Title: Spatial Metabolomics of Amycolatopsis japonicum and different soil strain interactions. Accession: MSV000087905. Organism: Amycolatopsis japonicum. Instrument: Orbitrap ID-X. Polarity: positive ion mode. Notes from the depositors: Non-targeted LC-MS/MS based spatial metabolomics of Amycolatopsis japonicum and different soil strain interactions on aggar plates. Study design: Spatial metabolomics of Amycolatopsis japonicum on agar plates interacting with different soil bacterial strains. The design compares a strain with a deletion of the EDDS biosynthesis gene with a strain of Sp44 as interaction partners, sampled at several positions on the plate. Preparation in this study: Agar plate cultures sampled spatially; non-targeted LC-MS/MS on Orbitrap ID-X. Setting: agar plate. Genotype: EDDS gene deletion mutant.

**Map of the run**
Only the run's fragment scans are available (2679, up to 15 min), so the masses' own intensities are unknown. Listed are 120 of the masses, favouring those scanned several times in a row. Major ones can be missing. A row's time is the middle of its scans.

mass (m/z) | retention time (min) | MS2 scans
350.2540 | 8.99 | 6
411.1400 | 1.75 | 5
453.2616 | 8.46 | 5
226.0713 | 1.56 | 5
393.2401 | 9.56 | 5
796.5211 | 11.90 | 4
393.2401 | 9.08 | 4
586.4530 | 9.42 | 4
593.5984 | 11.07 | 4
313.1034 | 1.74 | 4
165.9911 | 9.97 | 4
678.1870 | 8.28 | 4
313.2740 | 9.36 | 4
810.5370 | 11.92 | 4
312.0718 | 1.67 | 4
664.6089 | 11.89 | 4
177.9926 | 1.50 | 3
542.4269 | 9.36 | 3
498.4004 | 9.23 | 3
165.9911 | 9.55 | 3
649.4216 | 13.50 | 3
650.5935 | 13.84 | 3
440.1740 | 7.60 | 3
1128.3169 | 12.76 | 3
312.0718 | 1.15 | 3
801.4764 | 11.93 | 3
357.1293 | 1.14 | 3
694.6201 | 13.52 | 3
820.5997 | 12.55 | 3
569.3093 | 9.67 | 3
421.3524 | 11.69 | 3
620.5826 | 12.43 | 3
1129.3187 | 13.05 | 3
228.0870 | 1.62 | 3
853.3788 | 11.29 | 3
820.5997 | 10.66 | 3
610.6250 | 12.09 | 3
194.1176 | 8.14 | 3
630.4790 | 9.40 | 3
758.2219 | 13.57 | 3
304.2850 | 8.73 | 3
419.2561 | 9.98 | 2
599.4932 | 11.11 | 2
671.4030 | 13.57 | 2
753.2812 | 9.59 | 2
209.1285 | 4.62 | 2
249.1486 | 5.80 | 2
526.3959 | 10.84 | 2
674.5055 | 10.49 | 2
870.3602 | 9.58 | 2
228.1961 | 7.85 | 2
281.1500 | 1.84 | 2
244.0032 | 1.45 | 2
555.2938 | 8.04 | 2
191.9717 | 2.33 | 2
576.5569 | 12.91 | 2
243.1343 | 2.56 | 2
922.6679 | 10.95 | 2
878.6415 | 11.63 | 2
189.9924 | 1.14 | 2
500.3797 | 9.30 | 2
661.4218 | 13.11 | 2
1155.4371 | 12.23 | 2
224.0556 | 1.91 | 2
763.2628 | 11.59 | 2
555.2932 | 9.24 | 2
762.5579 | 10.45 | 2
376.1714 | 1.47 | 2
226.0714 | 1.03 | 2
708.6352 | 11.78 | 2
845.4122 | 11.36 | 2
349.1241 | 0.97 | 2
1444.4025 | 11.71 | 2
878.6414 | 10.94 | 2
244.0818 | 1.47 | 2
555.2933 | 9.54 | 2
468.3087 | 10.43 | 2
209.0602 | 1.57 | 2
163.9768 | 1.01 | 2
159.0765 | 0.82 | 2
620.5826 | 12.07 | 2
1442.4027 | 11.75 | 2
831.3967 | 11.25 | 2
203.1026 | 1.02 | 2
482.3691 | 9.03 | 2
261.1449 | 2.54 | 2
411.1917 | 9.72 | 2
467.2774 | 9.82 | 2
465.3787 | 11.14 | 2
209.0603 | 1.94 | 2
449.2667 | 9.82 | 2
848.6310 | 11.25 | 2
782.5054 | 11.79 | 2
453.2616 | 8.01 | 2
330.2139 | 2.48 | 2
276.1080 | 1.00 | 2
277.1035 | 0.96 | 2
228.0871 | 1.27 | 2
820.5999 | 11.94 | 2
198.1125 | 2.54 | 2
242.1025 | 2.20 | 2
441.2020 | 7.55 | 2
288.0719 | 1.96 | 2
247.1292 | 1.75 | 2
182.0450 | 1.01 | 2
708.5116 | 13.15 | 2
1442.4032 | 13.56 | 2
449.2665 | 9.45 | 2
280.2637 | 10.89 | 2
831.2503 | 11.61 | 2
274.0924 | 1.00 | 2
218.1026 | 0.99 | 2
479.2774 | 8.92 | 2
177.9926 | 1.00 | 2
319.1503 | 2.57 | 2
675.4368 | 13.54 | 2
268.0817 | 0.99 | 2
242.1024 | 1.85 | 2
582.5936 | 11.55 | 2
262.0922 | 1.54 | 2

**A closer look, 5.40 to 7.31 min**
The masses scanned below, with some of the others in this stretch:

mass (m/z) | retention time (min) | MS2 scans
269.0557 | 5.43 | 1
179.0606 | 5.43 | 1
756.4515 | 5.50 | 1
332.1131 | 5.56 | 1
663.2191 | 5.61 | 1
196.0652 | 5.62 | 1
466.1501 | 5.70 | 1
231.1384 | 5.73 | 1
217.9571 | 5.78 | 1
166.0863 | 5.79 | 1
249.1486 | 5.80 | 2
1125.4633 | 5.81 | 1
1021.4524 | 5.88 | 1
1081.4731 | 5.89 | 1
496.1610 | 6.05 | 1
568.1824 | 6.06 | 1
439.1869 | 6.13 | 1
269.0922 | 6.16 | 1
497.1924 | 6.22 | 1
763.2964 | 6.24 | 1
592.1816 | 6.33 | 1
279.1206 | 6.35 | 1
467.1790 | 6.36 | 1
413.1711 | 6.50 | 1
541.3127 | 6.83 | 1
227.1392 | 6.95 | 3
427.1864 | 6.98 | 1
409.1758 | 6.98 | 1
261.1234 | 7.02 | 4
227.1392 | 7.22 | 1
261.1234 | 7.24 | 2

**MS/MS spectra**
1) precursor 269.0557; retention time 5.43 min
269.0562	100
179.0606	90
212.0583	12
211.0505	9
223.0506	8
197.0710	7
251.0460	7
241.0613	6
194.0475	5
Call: Formula C14H8N2O4, ion [M+H]+. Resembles Phenazine-1,6-dicarboxylic acid (c1(C(=O)O)cccc2nc3c(C(=O)O)cccc3nc12) but not peak for peak; possibly an isomer. Class: Organoheterocyclic compounds / Diazanaphthalenes.
Peaks:
179.0606 C12H7N2+ loss of C2H2O4
197.0710 C12H9N2O+ loss of C2O3
211.0505 C12H7N2O2+ loss of C2H2O2
212.0583 C12H8N2O2+•
223.0506 C13H7N2O2+ loss of CH2O2
241.0613 C13H9N2O3+ loss of CO
269.0562 C14H9N2O4+ precursor

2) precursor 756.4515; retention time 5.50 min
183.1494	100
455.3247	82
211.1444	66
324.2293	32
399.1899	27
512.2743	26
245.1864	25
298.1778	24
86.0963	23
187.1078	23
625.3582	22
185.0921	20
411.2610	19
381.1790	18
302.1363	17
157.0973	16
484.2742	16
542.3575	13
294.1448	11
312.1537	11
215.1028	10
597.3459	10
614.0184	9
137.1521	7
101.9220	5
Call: By mass alone: 157.0973 C7H13N2O2+, 86.0963 C5H12N+. Commonly read as 86.0963 (leucine or isoleucine immonium), though other structures fit.

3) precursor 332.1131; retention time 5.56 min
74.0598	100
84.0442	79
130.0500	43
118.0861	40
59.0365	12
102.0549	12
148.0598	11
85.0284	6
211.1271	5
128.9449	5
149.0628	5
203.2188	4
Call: Best formula C17H17NO6 as [M+H]+; not identified further.
Peaks:
74.0598 C3H8NO+
84.0442 C4H6NO+
85.0284 C4H5O2+
102.0549 C4H8NO2+
118.0861 C5H12NO2+
130.0500 C5H8NO3+
148.0598 C5H10NO4+ loss of C12H8O2

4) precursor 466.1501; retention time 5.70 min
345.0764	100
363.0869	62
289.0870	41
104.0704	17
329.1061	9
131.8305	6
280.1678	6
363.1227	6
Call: Ion formula probably C25H24NO8+. Confidence 0.68.
Peaks:
104.0704 C4H10NO2+
345.0764 C21H13O5+ loss of C4H11NO3
363.0869 C21H15O6+ loss of C4H9NO2
363.1227 C22H19O5+ loss of C3H5NO3

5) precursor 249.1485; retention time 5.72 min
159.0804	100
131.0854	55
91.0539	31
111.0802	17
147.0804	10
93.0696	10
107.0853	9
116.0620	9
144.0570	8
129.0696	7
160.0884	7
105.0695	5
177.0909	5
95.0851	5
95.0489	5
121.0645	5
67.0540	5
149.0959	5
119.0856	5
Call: The ion is C15H21O3+. Confidence 1.00.
Peaks:
67.0540 C5H7+ loss of C10H14O3
91.0539 C7H7+ loss of C8H14O3
93.0696 C7H9+ loss of C8H12O3
95.0489 C6H7O+ loss of C9H14O2
95.0851 C7H11+ loss of C8H10O3
105.0695 C8H9+ loss of C7H12O3
107.0853 C8H11+ loss of C7H10O3
111.0802 C7H11O+ loss of C8H10O2
119.0856 C9H11+ loss of C6H10O3
121.0645 C8H9O+ loss of C7H12O2
129.0696 C10H9+ loss of C5H12O3
131.0854 C10H11+ loss of C5H10O3
147.0804 C10H11O+ loss of C5H10O2
149.0959 C10H13O+ loss of C5H8O2
159.0804 C11H11O+ loss of C4H10O2
177.0909 C11H13O2+ loss of C4H8O

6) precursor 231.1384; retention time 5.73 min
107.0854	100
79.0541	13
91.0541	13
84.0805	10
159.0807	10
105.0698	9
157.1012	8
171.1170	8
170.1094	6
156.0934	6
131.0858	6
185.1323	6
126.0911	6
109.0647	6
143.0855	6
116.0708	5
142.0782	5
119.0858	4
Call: Level 4: C15H19O2+.
Peaks:
79.0541 C6H7+ loss of C9H12O2
91.0541 C7H7+ loss of C8H12O2
105.0698 C8H9+ loss of C7H10O2
107.0854 C8H11+ loss of C7H8O2
109.0647 C7H9O+ loss of C8H10O
119.0858 C9H11+ loss of C6H8O2
131.0858 C10H11+ loss of C5H8O2
143.0855 C11H11+ loss of C4H8O2
157.1012 C12H13+ loss of C3H6O2
159.0807 C11H11O+ loss of C4H8O
171.1170 C13H15+ loss of C2H4O2
185.1323 C14H17+ loss of CH2O2

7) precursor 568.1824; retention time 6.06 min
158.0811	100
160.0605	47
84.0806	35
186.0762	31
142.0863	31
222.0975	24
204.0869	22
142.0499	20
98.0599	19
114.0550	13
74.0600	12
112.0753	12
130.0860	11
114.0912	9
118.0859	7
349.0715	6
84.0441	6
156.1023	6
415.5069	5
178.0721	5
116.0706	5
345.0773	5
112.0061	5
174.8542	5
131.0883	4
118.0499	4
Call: Formula candidates: C29H30NO11+, score 0.67. If C29H30NO11+: peaks explained: 222.0975 C8H16NO6+, 204.0869 C8H14NO5+, 186.0762 C8H12NO4+, 160.0605 C6H10NO4+, 158.0811 C7H12NO3+, 156.1023 C8H14NO2+, 142.0863 C7H12NO2+, 142.0499 C6H8NO3+, 130.0860 C6H12NO2+, 118.0859 C5H12NO2+, 118.0499 C4H8NO3+, 116.0706 C5H10NO2+, 114.0912 C6H12NO+, 114.0550 C5H8NO2+, 112.0753 C6H10NO+, 98.0599 C5H8NO+, 84.0806 C5H10N+, 84.0441 C4H6NO+, 74.0600 C3H8NO+.

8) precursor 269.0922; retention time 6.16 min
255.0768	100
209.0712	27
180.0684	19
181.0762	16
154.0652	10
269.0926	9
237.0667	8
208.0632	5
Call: C15H13N2O3+; most likely C15H12N2O3 as [M+H]+. No structure assigned. Confidence 0.98.
Peaks:
154.0652 C11H8N+ loss of C4H5NO3
180.0684 C12H8N2+•
181.0762 C12H9N2+ loss of C3H4O3
209.0712 C13H9N2O+ loss of C2H4O2
255.0768 C14H11N2O3+ loss of CH2
269.0926 C15H13N2O3+ precursor
Chance of each structure for C15H12N2O3 [M+H]+:
methyl 6-(hydroxymethyl)phenazine-1-carboxylate, COC(=O)c1cccc2nc3c(CO)cccc3nc12 0.31
methyl 2-(2-hydroxyphenyl)-1H-benzimidazole-4-carboxylate, COC(=O)c1cccc2[nH]c(-c3ccccc3O)nc12 0.04
COC(=O)c1cccc2c1NC(=O)c1ccccc1N2 0.03
none of these 0.62

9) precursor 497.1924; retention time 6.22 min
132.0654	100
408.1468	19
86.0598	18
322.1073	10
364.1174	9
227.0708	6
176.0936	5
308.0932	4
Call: By mass alone: 132.0654 C5H10NO3+, 86.0598 C4H8NO+.

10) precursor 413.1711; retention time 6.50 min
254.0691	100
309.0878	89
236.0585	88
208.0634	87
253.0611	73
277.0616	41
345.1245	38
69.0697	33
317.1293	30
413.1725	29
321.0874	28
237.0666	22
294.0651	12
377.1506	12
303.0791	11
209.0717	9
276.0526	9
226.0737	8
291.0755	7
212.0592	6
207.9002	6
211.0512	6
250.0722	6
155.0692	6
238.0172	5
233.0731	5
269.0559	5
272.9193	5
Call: C22H25N2O6+; most likely C22H24N2O6 as [M+H]+. No structure assigned. Confidence 0.98. Likely class: Diazanaphthalenes.
Peaks:
69.0697 C5H9+
155.0692 C8H11O3+
208.0634 C13H8N2O+•
209.0717 C13H9N2O+
236.0585 C14H8N2O2+•
253.0611 C14H9N2O3+ loss of C8H16O3
254.0691 C14H10N2O3+•
269.0559 C14H9N2O4+ loss of C8H16O2
413.1725 C22H25N2O6+ precursor

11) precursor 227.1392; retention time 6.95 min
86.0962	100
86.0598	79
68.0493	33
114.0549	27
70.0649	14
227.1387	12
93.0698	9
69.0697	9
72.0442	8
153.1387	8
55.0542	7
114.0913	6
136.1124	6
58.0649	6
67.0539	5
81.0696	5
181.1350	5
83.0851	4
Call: [M+H]+ of C11H18N2O3. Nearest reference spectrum cyclo(L-Leu-L-4-Hyp), CC(C)CC1NC(=O)C2CC(O)CN2C1=O; the fit is partial, so an isomer is as likely.
Peaks:
58.0649 C3H8N+ loss of C8H11NO3
67.0539 C5H7+ loss of C6H12N2O3
68.0493 C4H6N+ loss of C7H13NO3
69.0697 C5H9+ loss of C6H10N2O3
70.0649 C4H8N+ loss of C7H11NO3
72.0442 C3H6NO+ loss of C8H13NO2
81.0696 C6H9+ loss of C5H10N2O3
83.0851 C6H11+ loss of C5H8N2O3
86.0598 C4H8NO+ loss of C7H11NO2
86.0962 C5H12N+ loss of C6H7NO3
93.0698 C7H9+ loss of C4H10N2O3
114.0549 C5H8NO2+ loss of C6H11NO
114.0913 C6H12NO+ loss of C5H7NO2
136.1124 C9H14N+ loss of C2H5NO3
153.1387 C9H17N2+ loss of C2H2O3
227.1387 C11H19N2O3+ precursor

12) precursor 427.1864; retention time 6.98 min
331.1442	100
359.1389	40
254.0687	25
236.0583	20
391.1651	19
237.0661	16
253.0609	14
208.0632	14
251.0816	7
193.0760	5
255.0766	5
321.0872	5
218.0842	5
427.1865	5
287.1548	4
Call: C23H27N2O6+; most likely C23H26N2O6 as [M+H]+. No structure assigned. Confidence 1.00.
Peaks:
193.0760 C13H9N2+
208.0632 C13H8N2O+•
236.0583 C14H8N2O2+•
237.0661 C14H9N2O2+ loss of C9H18O4
251.0816 C15H11N2O2+ loss of C8H16O4
253.0609 C14H9N2O3+ loss of C9H18O3
254.0687 C14H10N2O3+•
255.0766 C14H11N2O3+ loss of C9H16O3
287.1548 C20H19N2+ loss of C3H8O6
331.1442 C21H19N2O2+
359.1389 C22H19N2O3+
391.1651 C23H23N2O4+ loss of 2 H2O
427.1865 C23H27N2O6+ precursor

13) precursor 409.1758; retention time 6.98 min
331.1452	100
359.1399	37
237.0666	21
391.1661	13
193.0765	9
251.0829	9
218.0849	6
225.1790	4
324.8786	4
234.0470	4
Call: Appears at about the same time as scan 12, and the two masses fit one molecule, C23H26N2O6, as [M+H]+ there and [M+H-H2O]+ here. That would make the ion C23H25N2O5+.

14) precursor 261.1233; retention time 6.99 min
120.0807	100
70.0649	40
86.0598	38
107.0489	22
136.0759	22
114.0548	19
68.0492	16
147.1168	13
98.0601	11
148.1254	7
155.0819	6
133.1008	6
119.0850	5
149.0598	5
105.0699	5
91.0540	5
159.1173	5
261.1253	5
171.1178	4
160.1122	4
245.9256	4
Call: C14H17N2O3+; most likely C14H16N2O3 as [M+H]+. No structure assigned. Confidence 0.92. Likely class: Carboxylic acids and derivatives.
Peaks:
68.0492 C4H6N+ loss of C10H11NO3
70.0649 C4H8N+ loss of C10H9NO3
86.0598 C4H8NO+ loss of C10H9NO2
91.0540 C7H7+ loss of C7H10N2O3
98.0601 C5H8NO+ loss of C9H9NO2
105.0699 C8H9+ loss of C6H8N2O3
107.0489 C7H7O+ loss of C7H10N2O2
114.0548 C5H8NO2+ loss of C9H9NO
119.0850 C9H11+ loss of C5H6N2O3
120.0807 C8H10N+ loss of C6H7NO3
133.1008 C10H13+ loss of C4H4N2O3
136.0759 C8H10NO+ loss of C6H7NO2
147.1168 C11H15+ loss of C3H2N2O3
149.0598 C9H9O2+ loss of C5H8N2O
155.0819 C7H11N2O2+ loss of C7H6O
159.1173 C12H15+ loss of C2H2N2O3
160.1122 C11H14N+ loss of C3H3NO3
261.1253 C14H17N2O3+ precursor

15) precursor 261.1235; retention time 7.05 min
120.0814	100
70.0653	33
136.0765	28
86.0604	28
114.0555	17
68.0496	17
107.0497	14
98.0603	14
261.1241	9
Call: C14H17N2O3+; most likely C14H16N2O3 as [M+H]+. No structure assigned. Confidence 0.94. Likely class: Carboxylic acids and derivatives.
Peaks:
68.0496 C4H6N+ loss of C10H11NO3
70.0653 C4H8N+ loss of C10H9NO3
86.0604 C4H8NO+ loss of C10H9NO2
98.0603 C5H8NO+ loss of C9H9NO2
107.0497 C7H7O+ loss of C7H10N2O2
114.0555 C5H8NO2+ loss of C9H9NO
120.0814 C8H10N+ loss of C6H7NO3
136.0765 C8H10NO+ loss of C6H7NO2
261.1241 C14H17N2O3+ precursor

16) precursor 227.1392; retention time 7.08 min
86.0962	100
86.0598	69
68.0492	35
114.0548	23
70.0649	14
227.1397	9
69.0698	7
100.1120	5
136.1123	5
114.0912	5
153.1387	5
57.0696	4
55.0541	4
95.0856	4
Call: Level 3: C11H18N2O3 | [M+H]+ | cyclo(L-Leu-L-4-Hyp) or isomer | CC(C)CC1NC(=O)C2CC(O)CN2C1=O.
Peaks:
68.0492 C4H6N+ loss of C7H13NO3
86.0598 C4H8NO+ loss of C7H11NO2
86.0962 C5H12N+ loss of C6H7NO3
114.0548 C5H8NO2+ loss of C6H11NO
114.0912 C6H12NO+ loss of C5H7NO2
136.1123 C9H14N+ loss of C2H5NO3
153.1387 C9H17N2+ loss of C2H2O3
227.1397 C11H19N2O3+ precursor

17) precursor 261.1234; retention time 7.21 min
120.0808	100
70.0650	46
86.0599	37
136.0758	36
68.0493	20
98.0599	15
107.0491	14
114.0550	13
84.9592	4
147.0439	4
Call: The ion is C14H17N2O3+. Confidence 1.00. Likely class: Carboxylic acids and derivatives.
Peaks:
68.0493 C4H6N+ loss of C10H11NO3
70.0650 C4H8N+ loss of C10H9NO3
86.0599 C4H8NO+ loss of C10H9NO2
98.0599 C5H8NO+ loss of C9H9NO2
107.0491 C7H7O+ loss of C7H10N2O2
114.0550 C5H8NO2+ loss of C9H9NO
120.0808 C8H10N+ loss of C6H7NO3
136.0758 C8H10NO+ loss of C6H7NO2
147.0439 C9H7O2+ loss of C5H10N2O

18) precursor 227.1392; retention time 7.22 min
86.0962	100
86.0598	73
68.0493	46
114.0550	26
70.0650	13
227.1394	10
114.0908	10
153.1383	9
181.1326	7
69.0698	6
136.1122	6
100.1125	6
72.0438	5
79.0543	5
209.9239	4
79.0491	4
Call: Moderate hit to cyclo(L-Leu-L-4-Hyp), CC(C)CC1NC(=O)C2CC(O)CN2C1=O; C11H18N2O3 as [M+H]+. The formula is firmer than the structure. Belongs to Carboxylic acids and derivatives.
Peaks:
68.0493 C4H6N+ loss of C7H13NO3
69.0698 C5H9+ loss of C6H10N2O3
70.0650 C4H8N+ loss of C7H11NO3
72.0438 C3H6NO+ loss of C8H13NO2
86.0598 C4H8NO+ loss of C7H11NO2
86.0962 C5H12N+ loss of C6H7NO3
114.0550 C5H8NO2+ loss of C6H11NO
114.0908 C6H12NO+ loss of C5H7NO2
136.1122 C9H14N+ loss of C2H5NO3
153.1383 C9H17N2+ loss of C2H2O3
181.1326 C10H17N2O+ loss of CH2O2
227.1394 C11H19N2O3+ precursor

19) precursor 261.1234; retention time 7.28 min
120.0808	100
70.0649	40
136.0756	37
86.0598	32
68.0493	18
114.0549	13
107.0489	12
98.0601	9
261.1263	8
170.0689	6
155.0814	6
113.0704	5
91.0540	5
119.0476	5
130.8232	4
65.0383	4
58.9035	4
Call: The ion is C14H17N2O3+. Confidence 1.00.
Peaks:
65.0383 C5H5+ loss of C9H12N2O3
68.0493 C4H6N+ loss of C10H11NO3
70.0649 C4H8N+ loss of C10H9NO3
86.0598 C4H8NO+ loss of C10H9NO2
91.0540 C7H7+ loss of C7H10N2O3
98.0601 C5H8NO+ loss of C9H9NO2
107.0489 C7H7O+ loss of C7H10N2O2
113.0704 C5H9N2O+ loss of C9H8O2
114.0549 C5H8NO2+ loss of C9H9NO
120.0808 C8H10N+ loss of C6H7NO3
136.0756 C8H10NO+ loss of C6H7NO2
155.0814 C7H11N2O2+ loss of C7H6O

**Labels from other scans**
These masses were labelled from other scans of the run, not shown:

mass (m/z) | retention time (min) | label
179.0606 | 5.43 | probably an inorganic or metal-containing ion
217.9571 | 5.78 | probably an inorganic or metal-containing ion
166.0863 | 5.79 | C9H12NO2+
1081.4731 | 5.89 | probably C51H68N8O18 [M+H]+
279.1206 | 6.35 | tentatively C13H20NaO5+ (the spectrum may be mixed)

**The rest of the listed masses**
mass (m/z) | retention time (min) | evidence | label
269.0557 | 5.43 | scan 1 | tentatively Phenazine-1,6-dicarboxylic acid or an isomer, C14H8N2O4 [M+H]+
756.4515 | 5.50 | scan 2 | unknown
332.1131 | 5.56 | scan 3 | probably C17H17NO6 [M+H]+
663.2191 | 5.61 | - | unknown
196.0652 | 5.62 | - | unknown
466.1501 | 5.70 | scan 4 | tentatively C25H24NO8+
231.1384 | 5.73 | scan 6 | C15H19O2+
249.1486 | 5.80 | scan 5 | C15H21O3+
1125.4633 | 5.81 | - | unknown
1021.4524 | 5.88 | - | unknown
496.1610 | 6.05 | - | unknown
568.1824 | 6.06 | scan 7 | unknown
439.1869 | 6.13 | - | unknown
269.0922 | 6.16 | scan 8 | probably C15H12N2O3 [M+H]+
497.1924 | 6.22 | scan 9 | unknown
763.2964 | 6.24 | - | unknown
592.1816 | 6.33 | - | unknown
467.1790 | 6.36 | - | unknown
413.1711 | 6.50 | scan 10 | probably C22H24N2O6 [M+H]+
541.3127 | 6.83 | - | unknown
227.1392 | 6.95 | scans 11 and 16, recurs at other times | tentatively cyclo(L-Leu-L-4-Hyp) or an isomer, C11H18N2O3 [M+H]+ (perhaps background, or a peak's tail)
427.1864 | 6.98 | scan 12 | probably C23H26N2O6 [M+H]+
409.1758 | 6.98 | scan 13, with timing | probably [M+H-H2O]+ of the molecule that gives 427.1864 (C23H26N2O6)
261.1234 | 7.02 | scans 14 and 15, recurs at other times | probably C14H16N2O3 [M+H]+ (perhaps background, or a peak's tail)
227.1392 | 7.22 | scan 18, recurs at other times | tentatively cyclo(L-Leu-L-4-Hyp) or an isomer, C11H18N2O3 [M+H]+ (perhaps background, or a peak's tail)
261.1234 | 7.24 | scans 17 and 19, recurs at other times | C14H17N2O3+ (perhaps background, or a peak's tail)

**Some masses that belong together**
- At 6.98 min, 2 masses probably come from one molecule, C23H26N2O6: 427.1864 [M+H]+ and 409.1758 [M+H-H2O]+.